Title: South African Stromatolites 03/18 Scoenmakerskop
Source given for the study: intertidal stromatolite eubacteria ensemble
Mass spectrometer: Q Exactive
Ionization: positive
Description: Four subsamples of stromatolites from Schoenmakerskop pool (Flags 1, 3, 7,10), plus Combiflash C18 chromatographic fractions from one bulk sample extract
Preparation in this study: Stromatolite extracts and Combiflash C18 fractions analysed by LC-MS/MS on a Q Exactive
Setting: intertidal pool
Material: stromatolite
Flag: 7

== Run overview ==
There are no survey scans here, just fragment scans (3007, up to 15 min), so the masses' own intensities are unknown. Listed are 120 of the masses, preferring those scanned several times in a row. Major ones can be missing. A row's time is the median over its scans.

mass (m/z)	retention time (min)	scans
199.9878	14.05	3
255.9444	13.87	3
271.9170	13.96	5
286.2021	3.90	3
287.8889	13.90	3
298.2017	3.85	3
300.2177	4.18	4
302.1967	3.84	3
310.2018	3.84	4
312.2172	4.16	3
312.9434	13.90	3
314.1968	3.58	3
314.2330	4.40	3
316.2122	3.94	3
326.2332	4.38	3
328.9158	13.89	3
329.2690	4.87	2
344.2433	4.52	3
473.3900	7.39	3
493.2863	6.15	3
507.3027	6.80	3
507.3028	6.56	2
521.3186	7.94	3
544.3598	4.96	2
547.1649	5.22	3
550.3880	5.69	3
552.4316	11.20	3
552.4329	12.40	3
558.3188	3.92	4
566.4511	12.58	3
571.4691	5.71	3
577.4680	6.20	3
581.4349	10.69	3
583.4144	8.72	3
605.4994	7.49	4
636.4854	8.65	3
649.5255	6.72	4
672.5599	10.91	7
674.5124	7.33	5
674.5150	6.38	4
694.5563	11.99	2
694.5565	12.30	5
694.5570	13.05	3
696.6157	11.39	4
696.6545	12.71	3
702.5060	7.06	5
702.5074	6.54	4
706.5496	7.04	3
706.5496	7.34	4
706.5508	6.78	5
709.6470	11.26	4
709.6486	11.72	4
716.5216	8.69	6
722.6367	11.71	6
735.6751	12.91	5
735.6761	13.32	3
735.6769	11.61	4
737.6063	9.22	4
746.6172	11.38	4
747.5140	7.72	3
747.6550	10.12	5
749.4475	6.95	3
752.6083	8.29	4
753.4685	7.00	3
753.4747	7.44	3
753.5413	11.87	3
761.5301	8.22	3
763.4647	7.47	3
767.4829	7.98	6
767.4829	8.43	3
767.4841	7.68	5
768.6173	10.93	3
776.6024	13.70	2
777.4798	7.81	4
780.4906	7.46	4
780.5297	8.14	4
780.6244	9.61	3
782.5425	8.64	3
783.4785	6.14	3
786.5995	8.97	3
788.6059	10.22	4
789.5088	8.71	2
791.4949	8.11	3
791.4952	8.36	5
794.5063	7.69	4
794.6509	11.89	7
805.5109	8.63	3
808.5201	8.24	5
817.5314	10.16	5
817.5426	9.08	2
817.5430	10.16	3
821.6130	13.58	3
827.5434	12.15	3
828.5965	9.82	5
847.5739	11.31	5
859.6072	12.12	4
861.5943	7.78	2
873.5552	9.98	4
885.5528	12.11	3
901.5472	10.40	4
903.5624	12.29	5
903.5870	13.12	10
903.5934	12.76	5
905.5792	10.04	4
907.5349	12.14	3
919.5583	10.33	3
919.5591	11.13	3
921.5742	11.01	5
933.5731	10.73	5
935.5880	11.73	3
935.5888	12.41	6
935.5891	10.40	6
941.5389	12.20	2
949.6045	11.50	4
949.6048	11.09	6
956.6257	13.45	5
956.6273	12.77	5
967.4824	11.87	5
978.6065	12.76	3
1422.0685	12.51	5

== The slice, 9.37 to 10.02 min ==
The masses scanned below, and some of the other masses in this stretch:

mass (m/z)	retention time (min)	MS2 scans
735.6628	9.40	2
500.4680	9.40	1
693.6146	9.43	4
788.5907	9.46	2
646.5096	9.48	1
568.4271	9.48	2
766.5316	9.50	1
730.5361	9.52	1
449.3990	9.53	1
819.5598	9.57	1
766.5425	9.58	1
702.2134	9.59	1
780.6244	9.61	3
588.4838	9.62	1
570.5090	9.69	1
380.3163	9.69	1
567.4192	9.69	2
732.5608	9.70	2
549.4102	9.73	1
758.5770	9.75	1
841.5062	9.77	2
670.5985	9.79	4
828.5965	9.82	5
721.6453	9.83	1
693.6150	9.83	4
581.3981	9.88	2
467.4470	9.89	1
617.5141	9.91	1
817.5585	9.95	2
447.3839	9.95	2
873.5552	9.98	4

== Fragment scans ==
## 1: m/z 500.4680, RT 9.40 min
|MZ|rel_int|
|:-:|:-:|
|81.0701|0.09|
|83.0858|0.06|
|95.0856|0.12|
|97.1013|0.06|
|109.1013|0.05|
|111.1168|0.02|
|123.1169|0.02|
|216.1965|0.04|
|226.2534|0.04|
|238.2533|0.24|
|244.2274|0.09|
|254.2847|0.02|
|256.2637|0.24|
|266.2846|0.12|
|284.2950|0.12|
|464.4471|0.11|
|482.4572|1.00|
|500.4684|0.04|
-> A weak lead: Cer 30:0;O3, C30H61NO4, [M+H]+. Confidence 0.55.
Peak formulas, by exact mass: 500.4684: precursor; 482.4572: C30H60NO3+ (loss of H2O); 464.4471: C30H58NO2+ (loss of 2 H2O); 284.2950: C18H38NO+; 266.2846: C18H36N+; 256.2637: C16H34NO+; 244.2274: C14H30NO2+; 238.2533: C16H32N+; 226.2534: C15H32N+; 216.1965: C12H26NO2+; 109.1013: C8H13+; 97.1013: C7H13+; 95.0856: C7H11+; 83.0858: C6H11+; 81.0701: C6H9+

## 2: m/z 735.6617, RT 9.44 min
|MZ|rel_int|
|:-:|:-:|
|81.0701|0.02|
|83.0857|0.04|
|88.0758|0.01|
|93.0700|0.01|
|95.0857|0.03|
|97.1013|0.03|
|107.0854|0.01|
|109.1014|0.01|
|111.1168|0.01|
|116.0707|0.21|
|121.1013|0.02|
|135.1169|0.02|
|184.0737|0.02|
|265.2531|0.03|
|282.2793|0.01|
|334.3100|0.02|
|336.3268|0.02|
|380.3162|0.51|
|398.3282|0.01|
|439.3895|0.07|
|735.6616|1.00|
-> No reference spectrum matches. Tentative formulas, best first: C45H87N2O5+, score 0.58. If C45H87N2O5+: fragments: 439.3895 C26H51N2O3+, 380.3162 C23H42NO3+, 334.3100 C22H40NO+, 265.2531 C18H33O+, 121.1013 C9H13+, 116.0707 C5H10NO2+, 97.1013 C7H13+, 95.0857 C7H11+, 83.0857 C6H11+.

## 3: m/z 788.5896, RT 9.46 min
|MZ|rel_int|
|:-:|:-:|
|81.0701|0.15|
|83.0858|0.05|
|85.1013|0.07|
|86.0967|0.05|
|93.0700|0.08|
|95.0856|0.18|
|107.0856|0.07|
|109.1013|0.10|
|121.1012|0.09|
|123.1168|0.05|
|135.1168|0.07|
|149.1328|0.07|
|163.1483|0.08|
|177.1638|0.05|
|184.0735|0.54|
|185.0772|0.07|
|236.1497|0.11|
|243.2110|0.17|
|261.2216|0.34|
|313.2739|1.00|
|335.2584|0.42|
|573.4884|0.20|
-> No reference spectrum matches. No formula scored well. Low-mass fragments fit 163.1483 C12H19+, 149.1328 C11H17+, 135.1168 C10H15+, 123.1168 C9H15+, 121.1012 C9H13+, 109.1013 C8H13+, 107.0856 C8H11+, 95.0856 C7H11+, 93.0700 C7H9+, 86.0967 C5H12N+, 85.1013 C6H13+, 83.0858 C6H11+, 81.0701 C6H9+.

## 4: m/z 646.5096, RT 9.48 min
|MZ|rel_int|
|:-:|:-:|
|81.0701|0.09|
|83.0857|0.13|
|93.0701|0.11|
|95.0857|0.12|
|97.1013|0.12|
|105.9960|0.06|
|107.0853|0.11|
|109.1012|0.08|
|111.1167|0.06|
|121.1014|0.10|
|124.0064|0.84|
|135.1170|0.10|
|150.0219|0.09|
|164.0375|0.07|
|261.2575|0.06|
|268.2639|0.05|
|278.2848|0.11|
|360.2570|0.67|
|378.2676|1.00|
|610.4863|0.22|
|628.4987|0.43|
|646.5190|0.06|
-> C36H72NO6S+; most likely C36H71NO6S as [M+H]+. No structure assigned. Confidence 0.82.
Peak formulas, by exact mass: 628.4987: C36H70NO5S+ (loss of H2O); 610.4863: C36H68NO4S+ (loss of 2 H2O); 378.2676: C19H40NO4S+; 360.2570: C19H38NO3S+; 278.2848: C19H36N+; 268.2639: C17H34NO+; 261.2575: C19H33+; 164.0375: C5H10NO3S+; 150.0219: C4H8NO3S+; 135.1170: C10H15+; 124.0064: C2H6NO3S+; 121.1014: C9H13+; 111.1167: C8H15+; 109.1012: C8H13+; 107.0853: C8H11+; 105.9960: C2H4NO2S+; 97.1013: C7H13+; 95.0857: C7H11+; 93.0701: C7H9+; 83.0857: C6H11+; 81.0701: C6H9+
Possible structures for C36H71NO6S [M+H]+ (probability): CC(C)CCCCCCCCCCCC=CC(O)C(CS(=O)(=O)O)NC(=O)CC(O)CCCCCCCCCCCC(C)C (in silico) (0.15); CCCCCCCCCCCCCCC=CC(O)C(CS(=O)(=O)O)NC(=O)C(O)CCCCCCCCCCCCCCC (0.05); not listed (0.80)

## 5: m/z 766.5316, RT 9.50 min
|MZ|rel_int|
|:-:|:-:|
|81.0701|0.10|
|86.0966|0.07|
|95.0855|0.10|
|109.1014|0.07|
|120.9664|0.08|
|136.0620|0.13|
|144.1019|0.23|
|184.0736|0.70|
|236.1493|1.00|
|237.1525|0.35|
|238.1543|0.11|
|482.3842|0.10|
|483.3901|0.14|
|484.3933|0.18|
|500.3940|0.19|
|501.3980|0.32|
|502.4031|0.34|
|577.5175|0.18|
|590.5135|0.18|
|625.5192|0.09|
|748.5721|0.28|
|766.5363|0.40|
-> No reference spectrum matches. No formula scored well. Low-mass fragments fit 144.1019 C7H14NO2+, 136.0620 C5H6N5+, 109.1014 C8H13+, 95.0855 C7H11+, 86.0966 C5H12N+, 81.0701 C6H9+.

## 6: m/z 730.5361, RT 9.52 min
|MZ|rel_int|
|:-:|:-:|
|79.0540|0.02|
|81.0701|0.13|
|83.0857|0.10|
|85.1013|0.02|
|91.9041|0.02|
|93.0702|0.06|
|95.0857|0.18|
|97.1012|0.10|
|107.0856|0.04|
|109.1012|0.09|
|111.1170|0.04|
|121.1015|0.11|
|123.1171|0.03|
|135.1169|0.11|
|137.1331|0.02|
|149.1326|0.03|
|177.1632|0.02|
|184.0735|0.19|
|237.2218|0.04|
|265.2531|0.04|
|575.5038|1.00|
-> The ion is C40H77NO8P+. Confidence 1.00.
Peak formulas, by exact mass: 575.5038: C37H67O4+; 265.2531: C18H33O+; 184.0735: C5H15NO4P+; 135.1169: C10H15+; 121.1015: C9H13+; 109.1012: C8H13+; 107.0856: C8H11+; 97.1012: C7H13+; 95.0857: C7H11+; 93.0702: C7H9+; 83.0857: C6H11+; 81.0701: C6H9+

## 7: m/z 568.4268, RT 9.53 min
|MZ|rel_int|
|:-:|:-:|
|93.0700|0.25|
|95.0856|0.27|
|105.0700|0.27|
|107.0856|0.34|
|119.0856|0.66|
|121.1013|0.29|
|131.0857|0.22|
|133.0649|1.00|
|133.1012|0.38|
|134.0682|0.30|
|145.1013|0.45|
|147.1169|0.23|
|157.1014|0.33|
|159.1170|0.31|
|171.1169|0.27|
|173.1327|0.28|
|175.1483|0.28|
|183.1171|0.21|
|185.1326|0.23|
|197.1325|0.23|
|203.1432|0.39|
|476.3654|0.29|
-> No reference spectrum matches. Tentative formulas, best first: C38H54N3O+, score 0.31. Low-mass fragments fit 173.1327 C13H17+, 171.1169 C13H15+, 159.1170 C12H15+, 157.1014 C12H13+, 147.1169 C11H15+, 145.1013 C11H13+, 133.1012 C10H13+, 131.0857 C10H11+, 121.1013 C9H13+, 119.0856 C9H11+, 107.0856 C8H11+, 105.0700 C8H9+, 95.0856 C7H11+, 93.0700 C7H9+.

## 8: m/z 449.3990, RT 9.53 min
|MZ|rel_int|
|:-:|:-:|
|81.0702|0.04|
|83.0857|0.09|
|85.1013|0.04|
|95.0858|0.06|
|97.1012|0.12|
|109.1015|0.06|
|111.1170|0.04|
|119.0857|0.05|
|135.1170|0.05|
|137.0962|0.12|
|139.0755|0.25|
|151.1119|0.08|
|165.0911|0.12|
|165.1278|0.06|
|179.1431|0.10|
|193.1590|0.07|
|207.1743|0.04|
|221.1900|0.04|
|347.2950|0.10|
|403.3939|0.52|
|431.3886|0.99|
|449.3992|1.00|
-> The ion is C29H53O3+. Confidence 0.91.
Peak formulas, by exact mass: 449.3992: precursor; 431.3886: C29H51O2+ (loss of H2O); 403.3939: C28H51O+ (loss of CH2O2); 347.2950: C23H39O2+; 193.1590: C13H21O+; 179.1431: C12H19O+; 165.1278: C11H17O+; 165.0911: C10H13O2+; 151.1119: C10H15O+; 139.0755: C8H11O2+; 137.0962: C9H13O+; 135.1170: C10H15+; 119.0857: C9H11+; 111.1170: C8H15+; 109.1015: C8H13+; 97.1012: C7H13+; 95.0858: C7H11+; 85.1013: C6H13+; 83.0857: C6H11+

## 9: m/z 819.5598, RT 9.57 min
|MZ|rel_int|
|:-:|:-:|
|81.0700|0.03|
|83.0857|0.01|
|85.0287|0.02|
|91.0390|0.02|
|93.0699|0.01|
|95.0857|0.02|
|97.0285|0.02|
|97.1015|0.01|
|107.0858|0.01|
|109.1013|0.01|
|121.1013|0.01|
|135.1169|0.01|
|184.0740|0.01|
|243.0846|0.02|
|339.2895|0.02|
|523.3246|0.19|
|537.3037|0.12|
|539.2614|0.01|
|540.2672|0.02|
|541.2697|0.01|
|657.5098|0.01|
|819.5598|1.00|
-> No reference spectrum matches. No formula scored well. Low-mass fragments fit 135.1169 C10H15+, 121.1013 C9H13+, 109.1013 C8H13+, 107.0858 C8H11+, 97.1015 C7H13+, 97.0285 C5H5O2+, 95.0857 C7H11+, 93.0699 C7H9+, 91.0390 C3H7O3+, 85.0287 C4H5O2+, 83.0857 C6H11+, 81.0700 C6H9+.

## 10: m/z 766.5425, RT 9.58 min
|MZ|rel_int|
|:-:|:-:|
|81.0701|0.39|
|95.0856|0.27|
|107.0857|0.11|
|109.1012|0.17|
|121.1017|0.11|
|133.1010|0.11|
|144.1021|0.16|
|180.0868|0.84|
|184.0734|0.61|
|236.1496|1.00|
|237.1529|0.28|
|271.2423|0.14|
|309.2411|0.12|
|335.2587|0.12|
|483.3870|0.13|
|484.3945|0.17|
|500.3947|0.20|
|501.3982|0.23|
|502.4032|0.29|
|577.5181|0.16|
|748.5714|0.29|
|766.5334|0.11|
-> Precursor ion composition C43H77NO8P+; no structure assigned.
Peak formulas, by exact mass: 766.5334: precursor; 577.5181: C37H69O4+; 502.4032: C28H57NO4P+; 335.2587: C21H35O3+; 271.2423: C20H31+; 236.1496: C10H22NO5+; 184.0734: C5H15NO4P+; 180.0868: C6H14NO5+; 144.1021: C7H14NO2+; 133.1010: C10H13+; 121.1017: C9H13+; 109.1012: C8H13+; 107.0857: C8H11+; 95.0856: C7H11+; 81.0701: C6H9+

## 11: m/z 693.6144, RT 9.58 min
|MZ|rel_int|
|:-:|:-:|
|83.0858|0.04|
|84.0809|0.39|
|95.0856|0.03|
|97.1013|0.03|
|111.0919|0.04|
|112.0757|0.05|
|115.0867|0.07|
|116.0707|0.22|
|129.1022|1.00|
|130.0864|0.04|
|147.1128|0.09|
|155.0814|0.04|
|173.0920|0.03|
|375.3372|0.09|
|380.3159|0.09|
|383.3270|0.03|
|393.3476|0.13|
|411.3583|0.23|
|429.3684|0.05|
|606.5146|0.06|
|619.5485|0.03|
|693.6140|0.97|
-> C42H81N2O5+; most likely C42H80N2O5 as [M+H]+. No structure assigned. Confidence 0.91. Class: Carboxylic acids and derivatives.
Peak formulas, by exact mass: 693.6140: precursor; 429.3684: C24H49N2O4+; 411.3583: C24H47N2O3+; 393.3476: C24H45N2O2+; 380.3159: C23H42NO3+; 375.3372: C24H43N2O+; 147.1128: C6H15N2O2+; 129.1022: C6H13N2O+; 116.0707: C5H10NO2+; 115.0867: C5H11N2O+; 112.0757: C6H10NO+; 111.0919: C6H11N2+; 84.0809: C5H10N+
Possible structures for C42H80N2O5 [M+H]+ (probability): CCCCCCCCC=CCCCCCCCC(=O)OC(CCCCCCCCCC)CCCCCCCC(=O)NC(CCCN)C(=O)O (0.14); CCCCCCCCC=CCCCCCCCC(=O)OC(CCCCCCCCCCCCCCCC)CC(=O)NC(CCCN)C(=O)O (in silico) (0.07); CCCCCCCCCCCCCCCC(CC(=O)NC(CCCN)C(=O)O)OC(=O)CCCCCCCCCC1CC1CCCCCC (0.05); not listed (0.74)

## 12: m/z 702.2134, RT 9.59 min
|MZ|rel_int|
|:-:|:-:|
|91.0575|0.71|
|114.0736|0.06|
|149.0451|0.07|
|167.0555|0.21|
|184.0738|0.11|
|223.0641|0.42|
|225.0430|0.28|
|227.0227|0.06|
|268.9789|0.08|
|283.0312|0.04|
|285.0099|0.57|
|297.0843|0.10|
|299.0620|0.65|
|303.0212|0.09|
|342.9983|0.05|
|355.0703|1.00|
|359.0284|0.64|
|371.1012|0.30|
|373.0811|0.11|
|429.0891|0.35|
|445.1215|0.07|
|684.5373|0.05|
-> Likely siloxane background ion. Confidence 0.95.

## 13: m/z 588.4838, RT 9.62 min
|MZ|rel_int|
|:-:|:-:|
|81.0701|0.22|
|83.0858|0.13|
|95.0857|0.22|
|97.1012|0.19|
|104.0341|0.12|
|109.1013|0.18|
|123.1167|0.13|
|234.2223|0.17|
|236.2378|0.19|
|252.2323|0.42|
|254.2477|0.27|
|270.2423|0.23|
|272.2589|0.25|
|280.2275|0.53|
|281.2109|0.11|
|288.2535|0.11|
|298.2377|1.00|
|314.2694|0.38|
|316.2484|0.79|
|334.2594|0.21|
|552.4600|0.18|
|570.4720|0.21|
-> C33H66NO7+; most likely C33H65NO7 as [M+H]+. No structure assigned. Confidence 0.97.
Peak formulas, by exact mass: 570.4720: C33H64NO6+ (loss of H2O); 334.2594: C17H36NO5+; 316.2484: C17H34NO4+; 314.2694: C18H36NO3+; 298.2377: C17H32NO3+; 288.2535: C16H34NO3+; 281.2109: C17H29O3+; 280.2275: C17H30NO2+; 272.2589: C16H34NO2+; 270.2423: C16H32NO2+; 254.2477: C16H32NO+; 252.2323: C16H30NO+; 236.2378: C16H30N+; 234.2223: C16H28N+; 123.1167: C9H15+; 109.1013: C8H13+; 104.0341: C3H6NO3+; 97.1012: C7H13+; 95.0857: C7H11+; 83.0858: C6H11+; 81.0701: C6H9+

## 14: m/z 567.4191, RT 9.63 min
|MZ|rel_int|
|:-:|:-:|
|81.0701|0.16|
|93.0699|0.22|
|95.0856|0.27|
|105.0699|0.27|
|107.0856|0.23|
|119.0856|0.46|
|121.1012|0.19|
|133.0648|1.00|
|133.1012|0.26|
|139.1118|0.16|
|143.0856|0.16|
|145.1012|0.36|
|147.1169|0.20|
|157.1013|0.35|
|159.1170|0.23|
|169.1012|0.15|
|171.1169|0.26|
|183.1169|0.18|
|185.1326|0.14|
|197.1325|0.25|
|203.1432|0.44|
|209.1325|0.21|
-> C40H55O2+; most likely C40H54O2 as [M+H]+. No structure assigned. Confidence 0.94.
Peak formulas, by exact mass: 209.1325: C16H17+; 203.1432: C14H19O+; 197.1325: C15H17+; 185.1326: C14H17+; 183.1169: C14H15+; 171.1169: C13H15+; 169.1012: C13H13+; 159.1170: C12H15+; 157.1013: C12H13+; 147.1169: C11H15+; 145.1012: C11H13+; 143.0856: C11H11+; 139.1118: C9H15O+; 133.1012: C10H13+; 133.0648: C9H9O+; 121.1012: C9H13+; 119.0856: C9H11+; 107.0856: C8H11+; 105.0699: C8H9+; 95.0856: C7H11+; 93.0699: C7H9+; 81.0701: C6H9+
Possible structures for C40H54O2 [M+H]+ (probability): 3'-Hydroxyechinenone, CC(C=CC=C(C)C=CC1=C(C)CC(O)CC1(C)C)=CC=CC=C(C)C=CC=C(C)C=CC1=C(C)C(=O)CCC1(C)C (0.17); 4'-hydroxyechinenone, CC(C=CC=C(C)C=CC1=C(C)C(=O)CCC1(C)C)=CC=CC=C(C)C=CC=C(C)C=CC1=C(C)C(O)CCC1(C)C (0.10); CC(C=CC=C(C)C=CC1=C(C)C(=O)CCC1(C)C)=CC=CC=C(C)C=CC=C(C)C=CC1=C(C)CCC(O)C1(C)C (0.04); not listed (0.69)

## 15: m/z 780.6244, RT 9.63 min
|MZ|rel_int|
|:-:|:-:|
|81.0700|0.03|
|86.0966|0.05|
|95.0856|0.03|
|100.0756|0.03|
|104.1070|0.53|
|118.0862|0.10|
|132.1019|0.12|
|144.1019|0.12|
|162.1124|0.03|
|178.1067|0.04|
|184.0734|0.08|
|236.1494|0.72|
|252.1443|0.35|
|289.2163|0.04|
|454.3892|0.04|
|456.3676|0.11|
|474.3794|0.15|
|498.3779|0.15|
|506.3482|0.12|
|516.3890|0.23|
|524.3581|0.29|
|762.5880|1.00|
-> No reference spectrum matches. No formula scored well. Low-mass fragments fit 144.1019 C7H14NO2+, 132.1019 C6H14NO2+, 118.0862 C5H12NO2+, 104.1070 C5H14NO+, 86.0966 C5H12N+. Possible markers: 104.1070 (choline).

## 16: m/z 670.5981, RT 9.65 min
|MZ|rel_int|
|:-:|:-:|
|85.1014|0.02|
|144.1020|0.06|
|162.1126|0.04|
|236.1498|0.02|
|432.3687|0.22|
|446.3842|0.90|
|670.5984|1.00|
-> Best ion formula, uncertain: C40H80NO6+. Confidence 0.89.
Peak formulas, by exact mass: 670.5984: precursor; 446.3842: C25H52NO5+; 432.3687: C24H50NO5+; 162.1126: C7H16NO3+; 144.1020: C7H14NO2+

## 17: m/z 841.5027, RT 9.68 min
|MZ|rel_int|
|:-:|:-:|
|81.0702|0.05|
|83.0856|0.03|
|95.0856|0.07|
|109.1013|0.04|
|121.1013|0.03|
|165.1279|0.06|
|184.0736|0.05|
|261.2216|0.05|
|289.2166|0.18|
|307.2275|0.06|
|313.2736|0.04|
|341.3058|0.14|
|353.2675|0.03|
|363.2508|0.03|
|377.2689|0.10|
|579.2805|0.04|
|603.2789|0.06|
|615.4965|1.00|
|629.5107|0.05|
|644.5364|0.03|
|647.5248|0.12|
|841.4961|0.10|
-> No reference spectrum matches. No formula scored well. Low-mass fragments fit 165.1279 C11H17O+, 95.0856 C7H11+, 81.0702 C6H9+.

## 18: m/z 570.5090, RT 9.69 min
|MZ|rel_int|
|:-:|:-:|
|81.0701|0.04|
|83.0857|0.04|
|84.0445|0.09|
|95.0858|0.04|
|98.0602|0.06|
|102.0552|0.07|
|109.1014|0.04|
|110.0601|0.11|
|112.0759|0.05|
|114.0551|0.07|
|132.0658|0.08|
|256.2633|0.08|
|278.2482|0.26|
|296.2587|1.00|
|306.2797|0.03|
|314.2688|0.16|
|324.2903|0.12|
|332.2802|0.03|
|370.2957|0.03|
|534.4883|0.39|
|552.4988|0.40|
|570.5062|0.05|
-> A weak lead: Cer 34:1;O4, C34H67NO5, [M+H]+. Confidence 0.81.
Peak formulas, by exact mass: 570.5062: precursor; 552.4988: C34H66NO4+ (loss of H2O); 534.4883: C34H64NO3+ (loss of 2 H2O); 324.2903: C20H38NO2+; 314.2688: C18H36NO3+; 296.2587: C18H34NO2+; 278.2482: C18H32NO+; 256.2633: C16H34NO+; 132.0658: C5H10NO3+; 114.0551: C5H8NO2+; 112.0759: C6H10NO+; 110.0601: C6H8NO+; 109.1014: C8H13+; 102.0552: C4H8NO2+; 98.0602: C5H8NO+; 95.0858: C7H11+; 84.0445: C4H6NO+; 81.0701: C6H9+

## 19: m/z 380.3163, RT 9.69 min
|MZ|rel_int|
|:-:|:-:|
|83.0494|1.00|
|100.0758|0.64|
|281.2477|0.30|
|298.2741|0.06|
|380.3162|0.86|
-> The ion is C23H42NO3+. Confidence 0.99.
Peak formulas, by exact mass: 380.3162: precursor; 298.2741: C18H36NO2+ (loss of C5H6O); 281.2477: C18H33O2+ (loss of C5H9NO); 100.0758: C5H10NO+; 83.0494: C5H7O+

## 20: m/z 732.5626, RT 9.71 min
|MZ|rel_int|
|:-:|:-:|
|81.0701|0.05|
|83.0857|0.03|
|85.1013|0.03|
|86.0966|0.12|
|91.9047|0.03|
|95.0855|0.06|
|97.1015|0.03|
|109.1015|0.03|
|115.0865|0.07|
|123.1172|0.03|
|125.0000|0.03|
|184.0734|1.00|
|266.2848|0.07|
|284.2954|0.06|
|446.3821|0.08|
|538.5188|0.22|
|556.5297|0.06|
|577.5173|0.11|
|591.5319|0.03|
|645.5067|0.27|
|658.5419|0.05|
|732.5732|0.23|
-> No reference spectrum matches. No formula scored well. Low-mass fragments fit 115.0865 C5H11N2O+, 95.0855 C7H11+, 86.0966 C5H12N+, 81.0701 C6H9+.

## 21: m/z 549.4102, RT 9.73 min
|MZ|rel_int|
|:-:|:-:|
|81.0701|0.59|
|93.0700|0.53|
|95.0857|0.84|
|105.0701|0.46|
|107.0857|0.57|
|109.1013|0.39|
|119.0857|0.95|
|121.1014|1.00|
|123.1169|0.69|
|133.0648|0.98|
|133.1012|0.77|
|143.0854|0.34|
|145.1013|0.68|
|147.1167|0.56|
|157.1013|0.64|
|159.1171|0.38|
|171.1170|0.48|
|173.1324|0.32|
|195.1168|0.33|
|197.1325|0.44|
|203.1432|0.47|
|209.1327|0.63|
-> Best ion formula, uncertain: C40H53O+. Confidence 0.76.
Peak formulas, by exact mass: 209.1327: C16H17+; 203.1432: C14H19O+; 197.1325: C15H17+; 195.1168: C15H15+; 173.1324: C13H17+; 171.1170: C13H15+; 159.1171: C12H15+; 157.1013: C12H13+; 147.1167: C11H15+; 145.1013: C11H13+; 143.0854: C11H11+; 133.1012: C10H13+; 133.0648: C9H9O+; 123.1169: C9H15+; 121.1014: C9H13+; 119.0857: C9H11+; 109.1013: C8H13+; 107.0857: C8H11+; 105.0701: C8H9+; 95.0857: C7H11+; 93.0700: C7H9+; 81.0701: C6H9+

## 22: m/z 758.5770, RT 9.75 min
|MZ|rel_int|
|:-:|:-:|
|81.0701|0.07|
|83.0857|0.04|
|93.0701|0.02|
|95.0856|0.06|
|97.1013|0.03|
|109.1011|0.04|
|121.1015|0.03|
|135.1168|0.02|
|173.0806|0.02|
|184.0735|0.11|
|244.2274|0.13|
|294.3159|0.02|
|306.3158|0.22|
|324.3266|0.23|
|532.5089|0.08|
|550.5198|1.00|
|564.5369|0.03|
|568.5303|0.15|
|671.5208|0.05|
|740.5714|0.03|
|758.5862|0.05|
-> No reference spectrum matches. Tentative formulas, best first: C42H80NO10+, score 0.55. If right, neutral C42H79NO10, [M+H]+. If C42H80NO10+: peaks explained: 568.5303 C35H70NO4+, 550.5198 C35H68NO3+, 532.5089 C35H66NO2+, 324.3266 C21H42NO+, 306.3158 C21H40N+, 244.2274 C14H30NO2+, 109.1011 C8H13+, 95.0856 C7H11+, 81.0701 C6H9+.

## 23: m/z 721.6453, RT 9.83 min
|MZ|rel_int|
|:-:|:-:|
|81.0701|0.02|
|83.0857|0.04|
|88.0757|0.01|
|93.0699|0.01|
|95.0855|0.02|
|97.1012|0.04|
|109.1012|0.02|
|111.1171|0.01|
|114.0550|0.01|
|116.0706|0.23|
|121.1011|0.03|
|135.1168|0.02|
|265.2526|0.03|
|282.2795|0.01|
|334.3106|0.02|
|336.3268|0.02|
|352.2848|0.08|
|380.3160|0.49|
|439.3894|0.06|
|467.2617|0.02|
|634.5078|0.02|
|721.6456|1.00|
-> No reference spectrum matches. Tentative formulas, best first: C44H85N2O5+, score 0.58. If C44H85N2O5+: assigned ions: 439.3894 C26H51N2O3+, 380.3160 C23H42NO3+, 352.2848 C21H38NO3+, 334.3106 C22H40NO+, 265.2526 C18H33O+, 135.1168 C10H15+, 121.1011 C9H13+, 116.0706 C5H10NO2+, 97.1012 C7H13+, 95.0855 C7H11+, 83.0857 C6H11+, 81.0701 C6H9+.

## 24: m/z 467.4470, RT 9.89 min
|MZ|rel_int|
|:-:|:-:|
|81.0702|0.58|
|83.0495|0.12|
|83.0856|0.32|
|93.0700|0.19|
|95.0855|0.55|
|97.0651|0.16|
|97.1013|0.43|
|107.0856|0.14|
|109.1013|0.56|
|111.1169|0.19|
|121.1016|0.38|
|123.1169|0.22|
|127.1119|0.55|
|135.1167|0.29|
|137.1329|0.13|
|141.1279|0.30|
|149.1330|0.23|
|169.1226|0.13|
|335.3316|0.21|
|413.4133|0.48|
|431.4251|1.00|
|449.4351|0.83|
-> C30H59O3+; most likely C30H58O3 as [M+H]+. No structure assigned. Confidence 0.77.
Peak formulas, by exact mass: 449.4351: C30H57O2+ (loss of H2O); 431.4251: C30H55O+ (loss of 2 H2O); 413.4133: C30H53+ (loss of 3 H2O); 335.3316: C23H43O+; 169.1226: C10H17O2+; 149.1330: C11H17+; 141.1279: C9H17O+; 137.1329: C10H17+; 135.1167: C10H15+; 127.1119: C8H15O+; 123.1169: C9H15+; 121.1016: C9H13+; 111.1169: C8H15+; 109.1013: C8H13+; 107.0856: C8H11+; 97.1013: C7H13+; 97.0651: C6H9O+; 95.0855: C7H11+; 93.0700: C7H9+; 83.0856: C6H11+; 83.0495: C5H7O+; 81.0702: C6H9+

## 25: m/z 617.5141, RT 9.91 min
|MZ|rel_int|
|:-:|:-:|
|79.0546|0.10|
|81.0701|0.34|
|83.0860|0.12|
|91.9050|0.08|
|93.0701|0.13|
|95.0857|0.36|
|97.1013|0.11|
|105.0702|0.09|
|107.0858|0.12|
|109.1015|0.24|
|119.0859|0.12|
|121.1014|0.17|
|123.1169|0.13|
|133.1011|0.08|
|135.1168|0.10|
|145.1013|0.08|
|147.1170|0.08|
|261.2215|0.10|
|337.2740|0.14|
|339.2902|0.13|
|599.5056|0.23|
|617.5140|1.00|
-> Best ion formula, uncertain: C39H69O5+. Confidence 0.70.
Peak formulas, by exact mass: 617.5140: precursor; 599.5056: C39H67O4+ (loss of H2O); 339.2902: C21H39O3+; 337.2740: C21H37O3+; 261.2215: C18H29O+; 147.1170: C11H15+; 145.1013: C11H13+; 135.1168: C10H15+; 133.1011: C10H13+; 123.1169: C9H15+; 121.1014: C9H13+; 119.0859: C9H11+; 109.1015: C8H13+; 107.0858: C8H11+; 105.0702: C8H9+; 97.1013: C7H13+; 95.0857: C7H11+; 93.0701: C7H9+; 83.0860: C6H11+; 81.0701: C6H9+; 79.0546: C6H7+

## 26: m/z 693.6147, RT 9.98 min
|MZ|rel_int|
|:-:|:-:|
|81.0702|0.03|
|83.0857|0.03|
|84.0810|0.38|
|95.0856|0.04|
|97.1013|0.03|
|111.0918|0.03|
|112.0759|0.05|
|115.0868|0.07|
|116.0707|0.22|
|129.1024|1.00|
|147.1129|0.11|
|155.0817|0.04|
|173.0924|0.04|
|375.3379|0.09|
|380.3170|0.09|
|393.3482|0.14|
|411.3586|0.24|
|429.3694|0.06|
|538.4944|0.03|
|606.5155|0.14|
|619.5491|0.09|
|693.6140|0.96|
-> C42H81N2O5+; most likely C42H80N2O5 as [M+H]+. No structure assigned. Confidence 0.90.
Peak formulas, by exact mass: 693.6140: precursor; 429.3694: C24H49N2O4+; 411.3586: C24H47N2O3+; 393.3482: C24H45N2O2+; 380.3170: C23H42NO3+; 375.3379: C24H43N2O+; 155.0817: C7H11N2O2+; 147.1129: C6H15N2O2+; 129.1024: C6H13N2O+; 116.0707: C5H10NO2+; 115.0868: C5H11N2O+; 112.0759: C6H10NO+; 84.0810: C5H10N+
Possible structures for C42H80N2O5 [M+H]+ (probability): CCCCCCCCC=CCCCCCCCC(=O)OC(CCCCCCCCCC)CCCCCCCC(=O)NC(CCCN)C(=O)O (0.14); CCCCCCCCC=CCCCCCCCC(=O)OC(CCCCCCCCCCCCCCCC)CC(=O)NC(CCCN)C(=O)O (in silico) (0.07); CCCCCCCCCCCCCCCC(CC(=O)NC(CCCN)C(=O)O)OC(=O)CCCCCCCCCC1CC1CCCCCC (0.05); not listed (0.74)

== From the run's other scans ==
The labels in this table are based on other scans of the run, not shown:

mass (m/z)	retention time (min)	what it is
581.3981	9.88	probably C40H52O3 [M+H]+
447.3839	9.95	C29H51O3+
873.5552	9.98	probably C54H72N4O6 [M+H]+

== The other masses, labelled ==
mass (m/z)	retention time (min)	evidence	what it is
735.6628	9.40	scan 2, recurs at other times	unlabelled (perhaps background, or a peak's tail)
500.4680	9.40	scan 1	tentatively Cer 30:0;O3, C30H61NO4 [M+H]+
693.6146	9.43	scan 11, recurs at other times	probably C42H80N2O5 [M+H]+ (perhaps background, or a peak's tail)
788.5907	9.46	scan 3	unlabelled
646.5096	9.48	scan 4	probably C36H71NO6S [M+H]+
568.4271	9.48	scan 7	unlabelled
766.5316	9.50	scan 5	unlabelled
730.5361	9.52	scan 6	C40H77NO8P+
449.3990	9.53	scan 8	C29H53O3+
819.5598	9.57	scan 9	unlabelled
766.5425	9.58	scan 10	C43H77NO8P+
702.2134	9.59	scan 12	probably a siloxane background ion
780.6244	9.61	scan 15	unlabelled
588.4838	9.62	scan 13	probably C33H65NO7 [M+H]+
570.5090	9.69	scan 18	tentatively Cer 34:1;O4, C34H67NO5 [M+H]+
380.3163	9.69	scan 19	C23H42NO3+
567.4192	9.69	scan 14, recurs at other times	probably C40H54O2 [M+H]+ (perhaps background, or a peak's tail)
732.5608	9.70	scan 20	unlabelled
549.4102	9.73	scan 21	tentatively C40H53O+
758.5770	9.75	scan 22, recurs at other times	unlabelled (perhaps background, or a peak's tail)
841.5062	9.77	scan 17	unlabelled
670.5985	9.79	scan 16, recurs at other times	tentatively C40H80NO6+ (perhaps background, or a peak's tail)
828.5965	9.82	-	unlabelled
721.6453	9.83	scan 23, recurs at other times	unlabelled (perhaps background, or a peak's tail)
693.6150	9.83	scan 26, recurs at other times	probably C42H80N2O5 [M+H]+ (perhaps background, or a peak's tail)
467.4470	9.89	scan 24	probably C30H58O3 [M+H]+
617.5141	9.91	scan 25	tentatively C39H69O5+
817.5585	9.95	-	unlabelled